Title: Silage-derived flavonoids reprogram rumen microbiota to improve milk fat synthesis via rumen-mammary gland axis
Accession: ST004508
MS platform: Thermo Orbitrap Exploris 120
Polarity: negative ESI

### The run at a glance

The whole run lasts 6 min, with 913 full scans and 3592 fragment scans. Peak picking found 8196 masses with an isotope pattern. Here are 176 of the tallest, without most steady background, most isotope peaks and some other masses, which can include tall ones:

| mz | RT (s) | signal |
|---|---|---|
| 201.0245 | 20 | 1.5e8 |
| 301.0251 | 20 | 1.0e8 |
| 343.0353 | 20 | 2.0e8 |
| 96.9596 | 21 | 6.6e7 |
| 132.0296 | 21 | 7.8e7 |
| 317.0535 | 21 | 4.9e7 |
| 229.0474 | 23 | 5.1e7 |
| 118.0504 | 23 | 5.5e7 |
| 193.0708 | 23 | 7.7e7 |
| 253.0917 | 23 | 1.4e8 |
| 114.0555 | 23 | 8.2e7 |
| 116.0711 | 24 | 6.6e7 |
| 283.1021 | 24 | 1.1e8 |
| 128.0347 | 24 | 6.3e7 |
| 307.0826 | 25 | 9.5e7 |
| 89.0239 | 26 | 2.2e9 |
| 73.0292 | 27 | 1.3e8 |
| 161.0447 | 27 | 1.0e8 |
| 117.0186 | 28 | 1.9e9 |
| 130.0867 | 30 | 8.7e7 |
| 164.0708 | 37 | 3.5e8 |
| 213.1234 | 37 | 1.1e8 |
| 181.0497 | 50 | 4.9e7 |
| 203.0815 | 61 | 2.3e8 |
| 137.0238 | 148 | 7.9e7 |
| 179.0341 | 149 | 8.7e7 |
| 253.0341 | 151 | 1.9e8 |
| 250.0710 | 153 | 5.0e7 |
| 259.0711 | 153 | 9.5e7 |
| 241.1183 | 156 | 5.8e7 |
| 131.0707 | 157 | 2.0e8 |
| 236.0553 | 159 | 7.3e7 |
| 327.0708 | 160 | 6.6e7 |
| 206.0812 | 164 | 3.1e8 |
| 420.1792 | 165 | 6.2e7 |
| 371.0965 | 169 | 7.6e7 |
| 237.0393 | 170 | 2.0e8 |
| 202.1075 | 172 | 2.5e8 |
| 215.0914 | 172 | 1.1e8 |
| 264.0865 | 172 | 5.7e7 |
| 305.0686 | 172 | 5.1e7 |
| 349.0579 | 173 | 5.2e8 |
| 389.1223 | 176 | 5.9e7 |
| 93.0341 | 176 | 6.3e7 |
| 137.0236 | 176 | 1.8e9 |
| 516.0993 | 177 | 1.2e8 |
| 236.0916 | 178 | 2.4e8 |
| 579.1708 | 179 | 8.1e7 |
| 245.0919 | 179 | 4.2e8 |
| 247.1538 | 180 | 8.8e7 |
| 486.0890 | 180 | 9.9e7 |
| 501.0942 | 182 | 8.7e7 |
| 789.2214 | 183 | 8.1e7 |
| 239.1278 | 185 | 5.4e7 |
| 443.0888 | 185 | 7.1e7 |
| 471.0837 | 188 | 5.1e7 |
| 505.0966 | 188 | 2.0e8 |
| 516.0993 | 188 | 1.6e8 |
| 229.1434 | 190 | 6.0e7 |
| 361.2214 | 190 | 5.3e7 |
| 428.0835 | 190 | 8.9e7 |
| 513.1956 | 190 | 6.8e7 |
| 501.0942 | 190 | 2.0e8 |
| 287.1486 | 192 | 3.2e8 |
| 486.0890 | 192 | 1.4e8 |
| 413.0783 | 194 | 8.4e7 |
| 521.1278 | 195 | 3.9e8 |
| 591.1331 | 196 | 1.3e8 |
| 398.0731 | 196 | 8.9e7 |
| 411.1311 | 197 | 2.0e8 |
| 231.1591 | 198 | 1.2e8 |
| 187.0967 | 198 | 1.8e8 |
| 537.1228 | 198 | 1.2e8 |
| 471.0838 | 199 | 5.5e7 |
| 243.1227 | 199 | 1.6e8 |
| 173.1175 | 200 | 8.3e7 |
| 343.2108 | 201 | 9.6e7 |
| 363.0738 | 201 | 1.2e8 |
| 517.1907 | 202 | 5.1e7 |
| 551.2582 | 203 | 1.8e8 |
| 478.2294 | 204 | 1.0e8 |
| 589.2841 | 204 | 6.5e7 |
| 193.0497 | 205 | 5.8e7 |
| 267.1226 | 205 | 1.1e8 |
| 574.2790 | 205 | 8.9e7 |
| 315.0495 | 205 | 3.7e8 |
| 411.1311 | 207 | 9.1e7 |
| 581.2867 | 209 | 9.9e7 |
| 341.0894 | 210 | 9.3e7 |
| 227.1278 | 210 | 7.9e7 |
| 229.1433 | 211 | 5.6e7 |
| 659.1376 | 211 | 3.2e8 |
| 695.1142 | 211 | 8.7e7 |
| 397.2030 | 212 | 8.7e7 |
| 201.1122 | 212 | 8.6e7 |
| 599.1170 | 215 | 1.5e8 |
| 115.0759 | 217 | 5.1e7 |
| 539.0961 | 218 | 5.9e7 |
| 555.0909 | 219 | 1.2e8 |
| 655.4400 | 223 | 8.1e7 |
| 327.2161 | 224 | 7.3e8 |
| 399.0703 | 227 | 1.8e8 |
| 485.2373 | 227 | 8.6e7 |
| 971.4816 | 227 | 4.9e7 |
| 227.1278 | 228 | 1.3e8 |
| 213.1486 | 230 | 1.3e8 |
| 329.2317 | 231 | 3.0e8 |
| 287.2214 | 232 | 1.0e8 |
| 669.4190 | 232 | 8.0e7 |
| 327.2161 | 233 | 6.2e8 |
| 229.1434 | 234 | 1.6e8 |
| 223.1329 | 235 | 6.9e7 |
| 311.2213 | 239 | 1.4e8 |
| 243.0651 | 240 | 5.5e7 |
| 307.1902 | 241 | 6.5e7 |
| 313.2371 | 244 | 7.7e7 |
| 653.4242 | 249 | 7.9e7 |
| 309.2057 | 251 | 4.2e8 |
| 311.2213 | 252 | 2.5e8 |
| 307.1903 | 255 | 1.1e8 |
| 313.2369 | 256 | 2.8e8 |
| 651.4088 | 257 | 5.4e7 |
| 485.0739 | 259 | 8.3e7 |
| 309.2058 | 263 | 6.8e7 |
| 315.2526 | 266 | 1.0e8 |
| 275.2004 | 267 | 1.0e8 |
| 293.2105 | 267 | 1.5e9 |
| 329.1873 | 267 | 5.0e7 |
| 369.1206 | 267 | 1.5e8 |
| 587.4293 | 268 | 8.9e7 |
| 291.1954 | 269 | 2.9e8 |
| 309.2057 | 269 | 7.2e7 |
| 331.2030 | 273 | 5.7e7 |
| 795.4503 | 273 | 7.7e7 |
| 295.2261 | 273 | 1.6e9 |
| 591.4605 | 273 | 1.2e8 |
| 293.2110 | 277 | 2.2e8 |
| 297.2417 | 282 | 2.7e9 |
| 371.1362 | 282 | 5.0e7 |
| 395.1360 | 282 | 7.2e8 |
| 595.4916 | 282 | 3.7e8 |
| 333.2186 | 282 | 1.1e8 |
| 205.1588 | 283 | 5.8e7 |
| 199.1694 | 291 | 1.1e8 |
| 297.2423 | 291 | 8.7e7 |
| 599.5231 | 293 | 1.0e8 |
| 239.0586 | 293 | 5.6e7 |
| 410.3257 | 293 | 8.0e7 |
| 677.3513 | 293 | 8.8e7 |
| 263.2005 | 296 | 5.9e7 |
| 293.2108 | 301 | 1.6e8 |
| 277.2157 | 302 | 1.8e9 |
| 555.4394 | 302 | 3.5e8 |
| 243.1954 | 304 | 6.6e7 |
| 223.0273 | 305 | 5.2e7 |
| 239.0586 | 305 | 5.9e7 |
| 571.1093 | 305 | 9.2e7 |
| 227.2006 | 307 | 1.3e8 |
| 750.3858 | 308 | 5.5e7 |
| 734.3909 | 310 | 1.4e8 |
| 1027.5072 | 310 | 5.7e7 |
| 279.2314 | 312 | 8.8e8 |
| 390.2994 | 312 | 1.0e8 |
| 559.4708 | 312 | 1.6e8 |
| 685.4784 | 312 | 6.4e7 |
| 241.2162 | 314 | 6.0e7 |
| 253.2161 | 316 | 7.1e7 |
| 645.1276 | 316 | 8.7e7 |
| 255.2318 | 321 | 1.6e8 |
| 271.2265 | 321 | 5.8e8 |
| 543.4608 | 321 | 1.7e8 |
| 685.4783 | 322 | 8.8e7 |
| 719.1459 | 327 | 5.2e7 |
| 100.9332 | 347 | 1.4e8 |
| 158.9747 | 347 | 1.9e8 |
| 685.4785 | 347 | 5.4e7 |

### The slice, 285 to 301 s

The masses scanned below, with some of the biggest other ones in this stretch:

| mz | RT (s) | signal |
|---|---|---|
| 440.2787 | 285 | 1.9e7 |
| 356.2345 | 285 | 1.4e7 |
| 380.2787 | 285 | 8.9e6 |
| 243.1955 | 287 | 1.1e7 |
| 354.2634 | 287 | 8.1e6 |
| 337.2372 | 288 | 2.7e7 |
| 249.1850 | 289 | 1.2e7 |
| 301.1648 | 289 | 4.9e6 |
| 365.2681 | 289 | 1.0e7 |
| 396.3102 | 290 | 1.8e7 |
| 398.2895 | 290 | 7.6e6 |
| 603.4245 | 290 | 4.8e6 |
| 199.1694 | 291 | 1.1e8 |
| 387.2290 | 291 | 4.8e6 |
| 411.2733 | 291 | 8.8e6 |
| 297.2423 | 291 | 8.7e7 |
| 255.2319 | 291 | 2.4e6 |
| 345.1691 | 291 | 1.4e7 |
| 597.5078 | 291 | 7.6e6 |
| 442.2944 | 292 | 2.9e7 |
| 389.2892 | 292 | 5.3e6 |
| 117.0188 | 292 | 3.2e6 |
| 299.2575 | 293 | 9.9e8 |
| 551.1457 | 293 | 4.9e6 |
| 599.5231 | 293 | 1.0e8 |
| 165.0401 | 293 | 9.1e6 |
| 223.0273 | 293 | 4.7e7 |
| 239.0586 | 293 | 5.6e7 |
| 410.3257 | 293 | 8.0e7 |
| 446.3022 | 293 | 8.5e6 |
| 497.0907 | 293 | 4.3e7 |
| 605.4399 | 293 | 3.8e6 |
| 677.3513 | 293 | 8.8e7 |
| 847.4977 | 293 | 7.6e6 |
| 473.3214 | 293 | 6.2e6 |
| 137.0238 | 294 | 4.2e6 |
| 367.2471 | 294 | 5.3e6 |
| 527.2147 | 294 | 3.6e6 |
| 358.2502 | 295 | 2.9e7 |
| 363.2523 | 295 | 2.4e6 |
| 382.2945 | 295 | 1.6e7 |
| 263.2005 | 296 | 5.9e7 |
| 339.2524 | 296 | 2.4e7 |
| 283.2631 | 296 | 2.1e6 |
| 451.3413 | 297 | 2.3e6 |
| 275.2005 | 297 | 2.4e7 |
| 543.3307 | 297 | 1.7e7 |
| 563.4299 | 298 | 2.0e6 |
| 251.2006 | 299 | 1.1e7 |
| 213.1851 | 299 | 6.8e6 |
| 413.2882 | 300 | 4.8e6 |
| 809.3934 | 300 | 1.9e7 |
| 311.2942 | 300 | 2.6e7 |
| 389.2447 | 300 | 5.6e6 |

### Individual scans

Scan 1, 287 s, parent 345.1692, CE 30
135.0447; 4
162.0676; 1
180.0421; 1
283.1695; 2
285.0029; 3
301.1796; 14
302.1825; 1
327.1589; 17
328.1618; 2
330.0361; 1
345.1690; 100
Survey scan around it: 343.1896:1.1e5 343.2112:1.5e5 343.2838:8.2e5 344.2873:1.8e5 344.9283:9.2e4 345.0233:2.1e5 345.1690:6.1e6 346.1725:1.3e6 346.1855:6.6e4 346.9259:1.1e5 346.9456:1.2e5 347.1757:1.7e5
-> C20H25O5-; most likely C20H26O5 as [M-H]-. No structure assigned. Estimated probability 0.98.
Assigned peaks: 345.1690 C20H25O5- precursor; 327.1589 C20H23O4- loss of H2O; 301.1796 C19H25O3- loss of CO2; 283.1695 C19H23O2- loss of CH2O3; 135.0447 C8H7O2-

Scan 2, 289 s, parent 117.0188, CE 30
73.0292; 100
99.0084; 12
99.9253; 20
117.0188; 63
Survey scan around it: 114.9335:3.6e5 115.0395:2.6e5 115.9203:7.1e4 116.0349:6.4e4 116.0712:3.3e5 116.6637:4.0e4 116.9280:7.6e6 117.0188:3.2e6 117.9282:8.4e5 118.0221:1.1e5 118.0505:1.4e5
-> C4H5O4-; most likely C4H6O4 as [M-H]-. No structure assigned. Estimated probability 0.99.
Possible structures for C4H6O4 [M-H]- (probability): Succinic acid, O=C(O)CCC(=O)O, p=0.38; other, p=0.62
Assigned peaks: 117.0188 C4H5O4- precursor; 99.0084 C4H3O3- loss of H2O; 73.0292 C3H5O2- loss of CO2

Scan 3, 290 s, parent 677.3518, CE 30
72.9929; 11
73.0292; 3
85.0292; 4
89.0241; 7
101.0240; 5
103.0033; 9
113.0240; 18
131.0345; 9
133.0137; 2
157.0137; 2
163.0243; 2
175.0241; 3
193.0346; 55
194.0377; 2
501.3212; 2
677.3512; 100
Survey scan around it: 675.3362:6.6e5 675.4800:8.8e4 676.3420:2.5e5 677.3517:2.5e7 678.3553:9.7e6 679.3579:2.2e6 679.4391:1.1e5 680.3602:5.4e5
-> Formula C36H54O12, ion [M-H]-. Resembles Medicagenic acid 3-O-b-D-glucuronide (CC1(C)CCC2(C(=O)O)CCC3(C)C(=CCC4C5(C)CC(O)C(OC6OC(C(=O)O)C(O)C(O)C6O)C(C)(C(=O)O)C5CCC43C)C2C1) but not peak for peak; possibly an isomer.
Assigned peaks: 677.3512 C36H53O12- precursor; 193.0346 C6H9O7-; 175.0241 C6H7O6-; 157.0137 C6H5O5-; 133.0137 C4H5O5-; 131.0345 C5H7O4-; 113.0240 C5H5O3-; 101.0240 C4H5O3-; 89.0241 C3H5O3-; 72.9929 C2HO3-

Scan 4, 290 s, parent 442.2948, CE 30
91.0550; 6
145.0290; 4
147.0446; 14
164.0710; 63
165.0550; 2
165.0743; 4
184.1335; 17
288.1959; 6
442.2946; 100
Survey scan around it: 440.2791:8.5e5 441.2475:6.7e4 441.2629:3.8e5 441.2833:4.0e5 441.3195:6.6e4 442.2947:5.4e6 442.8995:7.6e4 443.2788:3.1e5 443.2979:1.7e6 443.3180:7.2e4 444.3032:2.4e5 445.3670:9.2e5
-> C27H40NO4-; most likely C27H41NO4 as [M-H]-. No structure assigned. Estimated probability 0.96. Likely class: Carboxylic acids and derivatives.
Assigned peaks: 442.2946 C27H40NO4- precursor; 288.1959 C18H26NO2-; 184.1335 C10H18NO2-; 164.0710 C9H10NO2-; 147.0446 C9H7O2-; 145.0290 C9H5O2-; 91.0550 C7H7-

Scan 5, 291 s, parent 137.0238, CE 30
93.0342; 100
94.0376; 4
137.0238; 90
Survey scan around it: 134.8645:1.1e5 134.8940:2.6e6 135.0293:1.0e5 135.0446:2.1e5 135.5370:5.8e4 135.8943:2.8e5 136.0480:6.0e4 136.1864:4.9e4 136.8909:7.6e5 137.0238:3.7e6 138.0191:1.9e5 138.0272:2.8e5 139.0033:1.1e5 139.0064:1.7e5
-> C7H5O3-; most likely C7H6O3 as [M-H]-. No structure assigned. Estimated probability 0.99.
Possible structures for C7H6O3 [M-H]- (probability): 4-Hydroxybenzoic acid, O=C(O)c1ccc(O)cc1, p=0.12; Salicylic acid, O=C(O)c1ccccc1O, p=0.12; 3-oxocyclohexa-1,4-diene-1-carboxylic acid, O=C1C=CCC(C(=O)O)=C1, p=0.03; other, p=0.73
Assigned peaks: 137.0238 C7H5O3- precursor; 93.0342 C6H5O- loss of CO2

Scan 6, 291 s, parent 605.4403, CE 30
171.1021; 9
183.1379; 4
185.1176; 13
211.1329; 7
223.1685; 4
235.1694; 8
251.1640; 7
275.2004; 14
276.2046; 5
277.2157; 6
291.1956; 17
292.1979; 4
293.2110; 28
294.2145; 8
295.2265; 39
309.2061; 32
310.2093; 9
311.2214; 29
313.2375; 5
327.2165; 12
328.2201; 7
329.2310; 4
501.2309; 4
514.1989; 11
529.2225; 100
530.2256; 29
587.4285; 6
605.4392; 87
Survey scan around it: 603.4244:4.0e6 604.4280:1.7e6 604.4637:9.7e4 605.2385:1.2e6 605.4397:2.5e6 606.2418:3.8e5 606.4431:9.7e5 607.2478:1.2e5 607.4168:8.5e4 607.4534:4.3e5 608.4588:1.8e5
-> Tentative composition C36H61O7-. Estimated probability 0.56.
Assigned peaks: 605.4392 C36H61O7- precursor; 587.4285 C36H59O6- loss of H2O; 329.2310 C18H33O5-; 327.2165 C18H31O5-; 313.2375 C18H33O4-; 311.2214 C18H31O4-; 309.2061 C18H29O4-; 295.2265 C18H31O3-; 293.2110 C18H29O3-; 291.1956 C18H27O3-; 277.2157 C18H29O2-; 275.2004 C18H27O2-; 251.1640 C15H23O3-; 235.1694 C15H23O2-; 223.1685 C14H23O2-; 211.1329 C12H19O3-; 185.1176 C10H17O3-; 183.1379 C11H19O2-; 171.1021 C9H15O3-

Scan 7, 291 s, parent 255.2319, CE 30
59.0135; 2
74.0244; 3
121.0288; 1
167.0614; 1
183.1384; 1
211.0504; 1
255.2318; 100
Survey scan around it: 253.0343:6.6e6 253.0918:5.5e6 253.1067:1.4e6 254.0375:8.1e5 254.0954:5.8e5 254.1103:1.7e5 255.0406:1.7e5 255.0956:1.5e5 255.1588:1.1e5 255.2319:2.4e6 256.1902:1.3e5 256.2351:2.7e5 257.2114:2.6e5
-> Composition C16H31O2-; not identified further. Possibly formed in the source.

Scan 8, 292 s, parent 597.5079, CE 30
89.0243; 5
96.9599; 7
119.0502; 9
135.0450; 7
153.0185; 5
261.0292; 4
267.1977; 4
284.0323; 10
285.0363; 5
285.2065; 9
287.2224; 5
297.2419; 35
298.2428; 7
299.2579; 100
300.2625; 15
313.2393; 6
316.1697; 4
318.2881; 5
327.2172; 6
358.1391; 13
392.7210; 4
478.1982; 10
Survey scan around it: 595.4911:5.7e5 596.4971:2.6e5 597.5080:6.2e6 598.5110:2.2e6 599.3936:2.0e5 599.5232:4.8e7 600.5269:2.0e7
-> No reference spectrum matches. Formula candidates: C36H69O6-, score 0.86. The first would be C34H66O4 as [M+CH3COO]-. If C36H69O6-: peaks explained: 327.2172 C18H31O5-, 299.2579 C18H35O3-, 297.2419 C18H33O3-, 287.2224 C16H31O4-, 285.2065 C16H29O4-, 153.0185 C7H5O4-, 135.0450 C8H7O2-, 119.0502 C8H7O-, 89.0243 C3H5O3-.

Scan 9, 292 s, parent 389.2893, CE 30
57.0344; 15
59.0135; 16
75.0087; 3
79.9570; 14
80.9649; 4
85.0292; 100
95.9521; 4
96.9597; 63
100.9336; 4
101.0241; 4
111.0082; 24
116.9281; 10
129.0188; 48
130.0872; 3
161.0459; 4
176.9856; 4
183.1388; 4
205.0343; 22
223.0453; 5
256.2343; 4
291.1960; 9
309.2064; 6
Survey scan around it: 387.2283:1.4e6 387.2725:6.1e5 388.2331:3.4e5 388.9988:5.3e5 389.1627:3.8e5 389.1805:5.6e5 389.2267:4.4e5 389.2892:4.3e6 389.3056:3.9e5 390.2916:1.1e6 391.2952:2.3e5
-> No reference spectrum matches. Formula: undetermined. Small ions: 129.0188 C5H5O4-, 111.0082 C5H3O3-, 85.0292 C4H5O2-, 59.0135 C2H3O2-, 57.0344 C3H5O-.

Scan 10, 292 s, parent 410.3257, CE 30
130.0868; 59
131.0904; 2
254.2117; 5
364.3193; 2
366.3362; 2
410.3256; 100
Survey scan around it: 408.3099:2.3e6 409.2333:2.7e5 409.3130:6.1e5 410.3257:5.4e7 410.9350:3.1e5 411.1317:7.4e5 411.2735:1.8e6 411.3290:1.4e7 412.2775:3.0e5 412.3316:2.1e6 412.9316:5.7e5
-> Composition C24H44NO4-; not identified further. Estimated probability 1.00.
Assigned peaks: 410.3256 C24H44NO4- precursor; 254.2117 C15H28NO2-; 130.0868 C6H12NO2-

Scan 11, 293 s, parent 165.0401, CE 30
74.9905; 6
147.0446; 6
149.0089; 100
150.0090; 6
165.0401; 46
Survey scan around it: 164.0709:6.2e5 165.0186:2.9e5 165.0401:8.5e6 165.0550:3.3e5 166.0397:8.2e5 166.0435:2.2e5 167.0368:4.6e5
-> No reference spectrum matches. Formula candidates: C6H13OS2-, score 0.35.

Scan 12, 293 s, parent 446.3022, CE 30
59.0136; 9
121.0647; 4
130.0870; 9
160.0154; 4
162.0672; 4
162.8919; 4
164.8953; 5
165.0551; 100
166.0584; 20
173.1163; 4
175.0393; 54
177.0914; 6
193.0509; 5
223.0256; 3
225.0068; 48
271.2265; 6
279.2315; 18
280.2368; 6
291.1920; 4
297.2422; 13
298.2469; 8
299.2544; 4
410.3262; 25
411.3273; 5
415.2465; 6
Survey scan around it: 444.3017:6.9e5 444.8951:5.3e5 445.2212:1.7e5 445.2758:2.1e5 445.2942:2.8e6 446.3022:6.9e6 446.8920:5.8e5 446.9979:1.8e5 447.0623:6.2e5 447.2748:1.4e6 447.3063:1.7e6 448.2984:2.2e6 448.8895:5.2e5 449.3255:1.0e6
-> Comes out with scan 10, and together they fit one molecule, C24H45NO4, as [M-H]- there and [M+Cl]- here. The ion is then C24H45ClNO4-.
Assigned peaks: 410.3262 C24H44NO4- loss of HCl; 297.2422 C18H33O3-; 279.2315 C18H31O2-; 271.2265 C16H31O3-; 177.0914 C11H13O2-; 165.0551 C9H9O3-; 130.0870 C6H12NO2-; 121.0647 C8H9O-; 59.0136 C2H3O2-

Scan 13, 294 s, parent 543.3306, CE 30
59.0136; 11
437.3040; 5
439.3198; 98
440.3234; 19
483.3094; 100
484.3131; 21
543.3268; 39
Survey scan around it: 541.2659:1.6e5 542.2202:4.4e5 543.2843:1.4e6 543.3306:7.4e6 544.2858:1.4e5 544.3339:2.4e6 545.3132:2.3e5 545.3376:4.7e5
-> Composition C32H47O7-; not identified further. Estimated probability 0.99.
Assigned peaks: 543.3268 C32H47O7- precursor; 483.3094 C30H43O5- loss of C2H4O2; 439.3198 C29H43O3-; 437.3040 C29H41O3-; 59.0136 C2H3O2-

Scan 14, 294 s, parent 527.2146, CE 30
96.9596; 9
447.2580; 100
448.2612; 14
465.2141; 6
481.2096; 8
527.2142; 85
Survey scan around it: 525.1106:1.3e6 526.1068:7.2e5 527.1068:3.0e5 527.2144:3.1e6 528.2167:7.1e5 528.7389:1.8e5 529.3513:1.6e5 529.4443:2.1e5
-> Composition C22H39O12S-; not identified further. Estimated probability 0.96. Likely class: Fatty Acyls.
Assigned peaks: 527.2142 C22H39O12S- precursor; 481.2096 C21H37O10S- loss of CH2O2; 465.2141 C21H37O9S- loss of CH2O3; 447.2580 C22H39O9- loss of SO3; 96.9596 HO4S-

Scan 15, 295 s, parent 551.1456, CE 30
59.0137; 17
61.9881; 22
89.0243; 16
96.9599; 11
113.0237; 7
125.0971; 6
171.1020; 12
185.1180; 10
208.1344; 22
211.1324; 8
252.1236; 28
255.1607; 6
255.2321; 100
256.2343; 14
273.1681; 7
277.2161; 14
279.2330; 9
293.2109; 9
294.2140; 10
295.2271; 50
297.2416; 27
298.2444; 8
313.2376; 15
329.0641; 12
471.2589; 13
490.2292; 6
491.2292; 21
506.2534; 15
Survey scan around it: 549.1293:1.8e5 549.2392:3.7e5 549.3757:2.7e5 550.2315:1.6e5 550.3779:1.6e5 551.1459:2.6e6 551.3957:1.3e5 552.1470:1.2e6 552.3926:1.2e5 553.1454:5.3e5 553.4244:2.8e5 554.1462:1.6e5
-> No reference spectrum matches. Formula: undetermined. Small ions: 171.1020 C9H15O3-, 125.0971 C8H13O-, 113.0237 C5H5O3-, 89.0243 C3H5O3-, 59.0137 C2H3O2-. Possible markers: 89.0243 (lactate).

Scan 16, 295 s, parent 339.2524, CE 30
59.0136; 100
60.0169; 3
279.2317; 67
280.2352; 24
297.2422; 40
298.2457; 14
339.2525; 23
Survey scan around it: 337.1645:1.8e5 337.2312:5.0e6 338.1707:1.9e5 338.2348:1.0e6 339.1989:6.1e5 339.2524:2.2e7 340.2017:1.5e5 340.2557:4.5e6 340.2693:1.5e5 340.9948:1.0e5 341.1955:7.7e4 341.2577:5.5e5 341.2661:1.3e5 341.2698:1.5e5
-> Composition C20H35O4-; not identified further. Estimated probability 1.00.
Assigned peaks: 339.2525 C20H35O4- precursor; 297.2422 C18H33O3- loss of C2H2O; 279.2317 C18H31O2- loss of C2H4O2; 59.0136 C2H3O2-

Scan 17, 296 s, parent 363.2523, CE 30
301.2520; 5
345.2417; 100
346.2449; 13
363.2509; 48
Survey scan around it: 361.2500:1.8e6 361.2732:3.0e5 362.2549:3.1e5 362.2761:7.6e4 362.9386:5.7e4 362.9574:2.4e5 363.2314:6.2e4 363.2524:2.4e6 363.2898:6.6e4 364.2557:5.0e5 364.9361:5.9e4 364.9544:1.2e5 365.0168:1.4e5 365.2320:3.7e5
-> C22H35O4-; most likely C22H36O4 as [M-H]-. No structure assigned. Estimated probability 0.98.
Possible structures for C22H36O4 [M-H]- (probability): 16,16-dimethyl Prostaglandin A1, CCCCC(C)(C)C(O)C=CC1C=CC(=O)C1CCCCCCC(=O)O, p=0.19; other, p=0.81
Assigned peaks: 363.2509 C22H35O4- precursor; 345.2417 C22H33O3- loss of H2O; 301.2520 C21H33O- loss of CH2O3

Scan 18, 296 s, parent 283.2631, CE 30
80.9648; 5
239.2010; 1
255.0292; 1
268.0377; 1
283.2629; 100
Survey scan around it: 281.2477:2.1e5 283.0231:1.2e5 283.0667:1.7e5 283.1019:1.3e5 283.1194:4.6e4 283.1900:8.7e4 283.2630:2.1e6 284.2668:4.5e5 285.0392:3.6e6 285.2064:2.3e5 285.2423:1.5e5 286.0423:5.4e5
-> Composition C18H35O2-; not identified further. Possibly formed in the source.

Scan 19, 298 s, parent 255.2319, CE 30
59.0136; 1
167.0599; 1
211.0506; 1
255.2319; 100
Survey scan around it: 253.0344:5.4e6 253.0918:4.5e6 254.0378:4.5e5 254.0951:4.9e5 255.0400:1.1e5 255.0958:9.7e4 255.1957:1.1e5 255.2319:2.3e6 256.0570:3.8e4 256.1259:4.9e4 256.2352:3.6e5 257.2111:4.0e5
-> Composition C16H31O2-; not identified further. Possibly formed in the source.

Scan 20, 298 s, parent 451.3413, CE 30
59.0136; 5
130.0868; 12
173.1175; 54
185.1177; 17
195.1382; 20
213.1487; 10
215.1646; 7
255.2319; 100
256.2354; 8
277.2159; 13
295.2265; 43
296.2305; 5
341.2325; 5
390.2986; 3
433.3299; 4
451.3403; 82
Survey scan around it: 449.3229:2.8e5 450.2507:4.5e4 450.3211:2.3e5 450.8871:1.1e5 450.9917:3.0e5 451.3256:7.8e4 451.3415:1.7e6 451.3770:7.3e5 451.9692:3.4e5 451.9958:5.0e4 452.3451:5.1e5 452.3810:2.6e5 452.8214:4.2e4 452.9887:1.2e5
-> C27H47O5-; most likely C27H48O5 as [M-H]-. No structure assigned. Estimated probability 0.89.
Possible structures for C27H48O5 [M-H]- (probability): CCCCCC=CCC=CC(O)CCCCCCC(=O)OCCCCCCCCC(=O)O (in silico), p=0.05; CCCCCC1C=CC(CCCCCC(C(=O)O)C(O)CCC2(O)CCCCC2)C(O)C1, p=0.04; CCCCCC1OC1CC=CCCCCCCCC(=O)OCCCCCCCCC(=O)O (in silico), p=0.03; other, p=0.88
Assigned peaks: 451.3403 C27H47O5- precursor; 433.3299 C27H45O4- loss of H2O; 341.2325 C19H33O5-; 295.2265 C18H31O3-; 277.2159 C18H29O2-; 255.2319 C16H31O2-; 215.1646 C12H23O3-; 213.1487 C12H21O3-; 195.1382 C12H19O2-; 185.1177 C10H17O3-; 173.1175 C9H17O3-; 59.0136 C2H3O2-

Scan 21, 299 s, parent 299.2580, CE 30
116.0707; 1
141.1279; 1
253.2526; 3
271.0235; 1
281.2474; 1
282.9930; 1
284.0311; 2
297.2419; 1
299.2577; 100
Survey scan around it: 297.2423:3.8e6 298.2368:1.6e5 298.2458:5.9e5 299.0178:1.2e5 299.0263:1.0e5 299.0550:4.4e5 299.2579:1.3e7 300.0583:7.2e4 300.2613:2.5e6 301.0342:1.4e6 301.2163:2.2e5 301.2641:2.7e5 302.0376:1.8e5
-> Composition C18H35O3-; not identified further.

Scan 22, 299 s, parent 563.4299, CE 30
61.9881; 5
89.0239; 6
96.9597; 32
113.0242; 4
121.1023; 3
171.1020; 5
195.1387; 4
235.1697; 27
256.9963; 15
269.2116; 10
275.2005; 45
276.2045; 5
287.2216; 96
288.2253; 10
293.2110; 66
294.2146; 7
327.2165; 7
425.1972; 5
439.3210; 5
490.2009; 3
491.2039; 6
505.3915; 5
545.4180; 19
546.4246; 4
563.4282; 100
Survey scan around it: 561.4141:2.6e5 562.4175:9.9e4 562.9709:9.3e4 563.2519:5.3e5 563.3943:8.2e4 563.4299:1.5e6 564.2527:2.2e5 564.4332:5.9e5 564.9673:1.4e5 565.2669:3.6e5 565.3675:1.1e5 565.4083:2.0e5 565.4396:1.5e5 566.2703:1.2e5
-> Composition C34H59O6-; not identified further. Estimated probability 0.99. Likely class: Glycerolipids.
Assigned peaks: 563.4282 C34H59O6- precursor; 545.4180 C34H57O5- loss of H2O; 327.2165 C18H31O5-; 293.2110 C18H29O3-; 287.2216 C16H31O4-; 275.2005 C18H27O2-; 269.2116 C16H29O3-; 235.1697 C15H23O2-; 195.1387 C12H19O2-; 171.1020 C9H15O3-; 113.0242 C5H5O3-; 89.0239 C3H5O3-

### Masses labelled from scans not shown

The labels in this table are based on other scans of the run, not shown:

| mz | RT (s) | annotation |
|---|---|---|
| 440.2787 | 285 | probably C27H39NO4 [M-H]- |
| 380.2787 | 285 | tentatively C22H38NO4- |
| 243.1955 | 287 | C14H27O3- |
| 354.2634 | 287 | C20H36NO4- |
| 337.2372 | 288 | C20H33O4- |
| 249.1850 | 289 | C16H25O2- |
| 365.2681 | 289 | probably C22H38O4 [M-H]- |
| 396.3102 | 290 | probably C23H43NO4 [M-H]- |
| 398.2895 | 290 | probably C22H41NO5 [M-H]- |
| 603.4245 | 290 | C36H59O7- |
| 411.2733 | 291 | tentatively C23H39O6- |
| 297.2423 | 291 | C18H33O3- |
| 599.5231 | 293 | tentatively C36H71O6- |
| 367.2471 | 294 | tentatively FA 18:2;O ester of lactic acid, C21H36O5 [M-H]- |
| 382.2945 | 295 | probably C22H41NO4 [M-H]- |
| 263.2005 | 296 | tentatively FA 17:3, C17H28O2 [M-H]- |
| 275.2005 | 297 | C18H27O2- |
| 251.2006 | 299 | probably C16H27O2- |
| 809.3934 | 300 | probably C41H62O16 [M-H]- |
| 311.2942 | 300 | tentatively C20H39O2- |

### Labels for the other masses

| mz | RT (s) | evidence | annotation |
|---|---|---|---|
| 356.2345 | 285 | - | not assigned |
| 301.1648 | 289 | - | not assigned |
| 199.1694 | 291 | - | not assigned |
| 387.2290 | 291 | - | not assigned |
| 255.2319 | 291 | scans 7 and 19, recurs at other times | probably C16H31O2- (perhaps background, or a peak's tail) |
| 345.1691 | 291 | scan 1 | probably C20H26O5 [M-H]- |
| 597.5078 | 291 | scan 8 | not assigned |
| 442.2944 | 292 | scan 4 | probably C27H41NO4 [M-H]- |
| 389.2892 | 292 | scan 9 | not assigned |
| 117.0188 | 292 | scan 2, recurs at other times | probably C4H6O4 [M-H]- (perhaps background, or a peak's tail) |
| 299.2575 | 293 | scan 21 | probably C18H35O3- |
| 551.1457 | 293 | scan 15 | not assigned |
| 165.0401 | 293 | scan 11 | not assigned |
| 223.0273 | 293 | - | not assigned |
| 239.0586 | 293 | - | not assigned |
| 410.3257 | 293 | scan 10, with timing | probably [M-H]- of the molecule that gives 446.3022 (C24H45NO4) |
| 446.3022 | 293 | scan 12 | probably C24H45NO4 [M+Cl]- |
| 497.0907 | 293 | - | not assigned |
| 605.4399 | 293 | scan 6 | tentatively C36H61O7- |
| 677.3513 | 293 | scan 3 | tentatively Medicagenic acid 3-O-b-D-glucuronide or an isomer, C36H54O12 [M-H]- |
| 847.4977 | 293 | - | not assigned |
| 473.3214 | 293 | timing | probably [M+NO3]- of the molecule that gives 446.3022 (C24H45NO4) |
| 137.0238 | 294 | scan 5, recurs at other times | probably C7H6O3 [M-H]- (perhaps background, or a peak's tail) |
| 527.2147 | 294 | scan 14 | C22H39O12S- |
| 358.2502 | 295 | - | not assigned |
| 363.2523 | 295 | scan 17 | probably C22H36O4 [M-H]- |
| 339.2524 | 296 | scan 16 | C20H35O4- |
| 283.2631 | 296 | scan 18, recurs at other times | probably C18H35O2- (perhaps background, or a peak's tail) |
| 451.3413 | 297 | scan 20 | probably C27H48O5 [M-H]- |
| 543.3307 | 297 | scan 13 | C32H47O7- |
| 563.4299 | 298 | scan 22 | C34H59O6- |
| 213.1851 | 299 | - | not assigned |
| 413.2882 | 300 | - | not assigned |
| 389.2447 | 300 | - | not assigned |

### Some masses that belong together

- At 293 s, 3 masses probably come from one molecule, C24H45NO4: 446.3022 [M+Cl]-, 410.3257 [M-H]- and 473.3214 [M+NO3]-.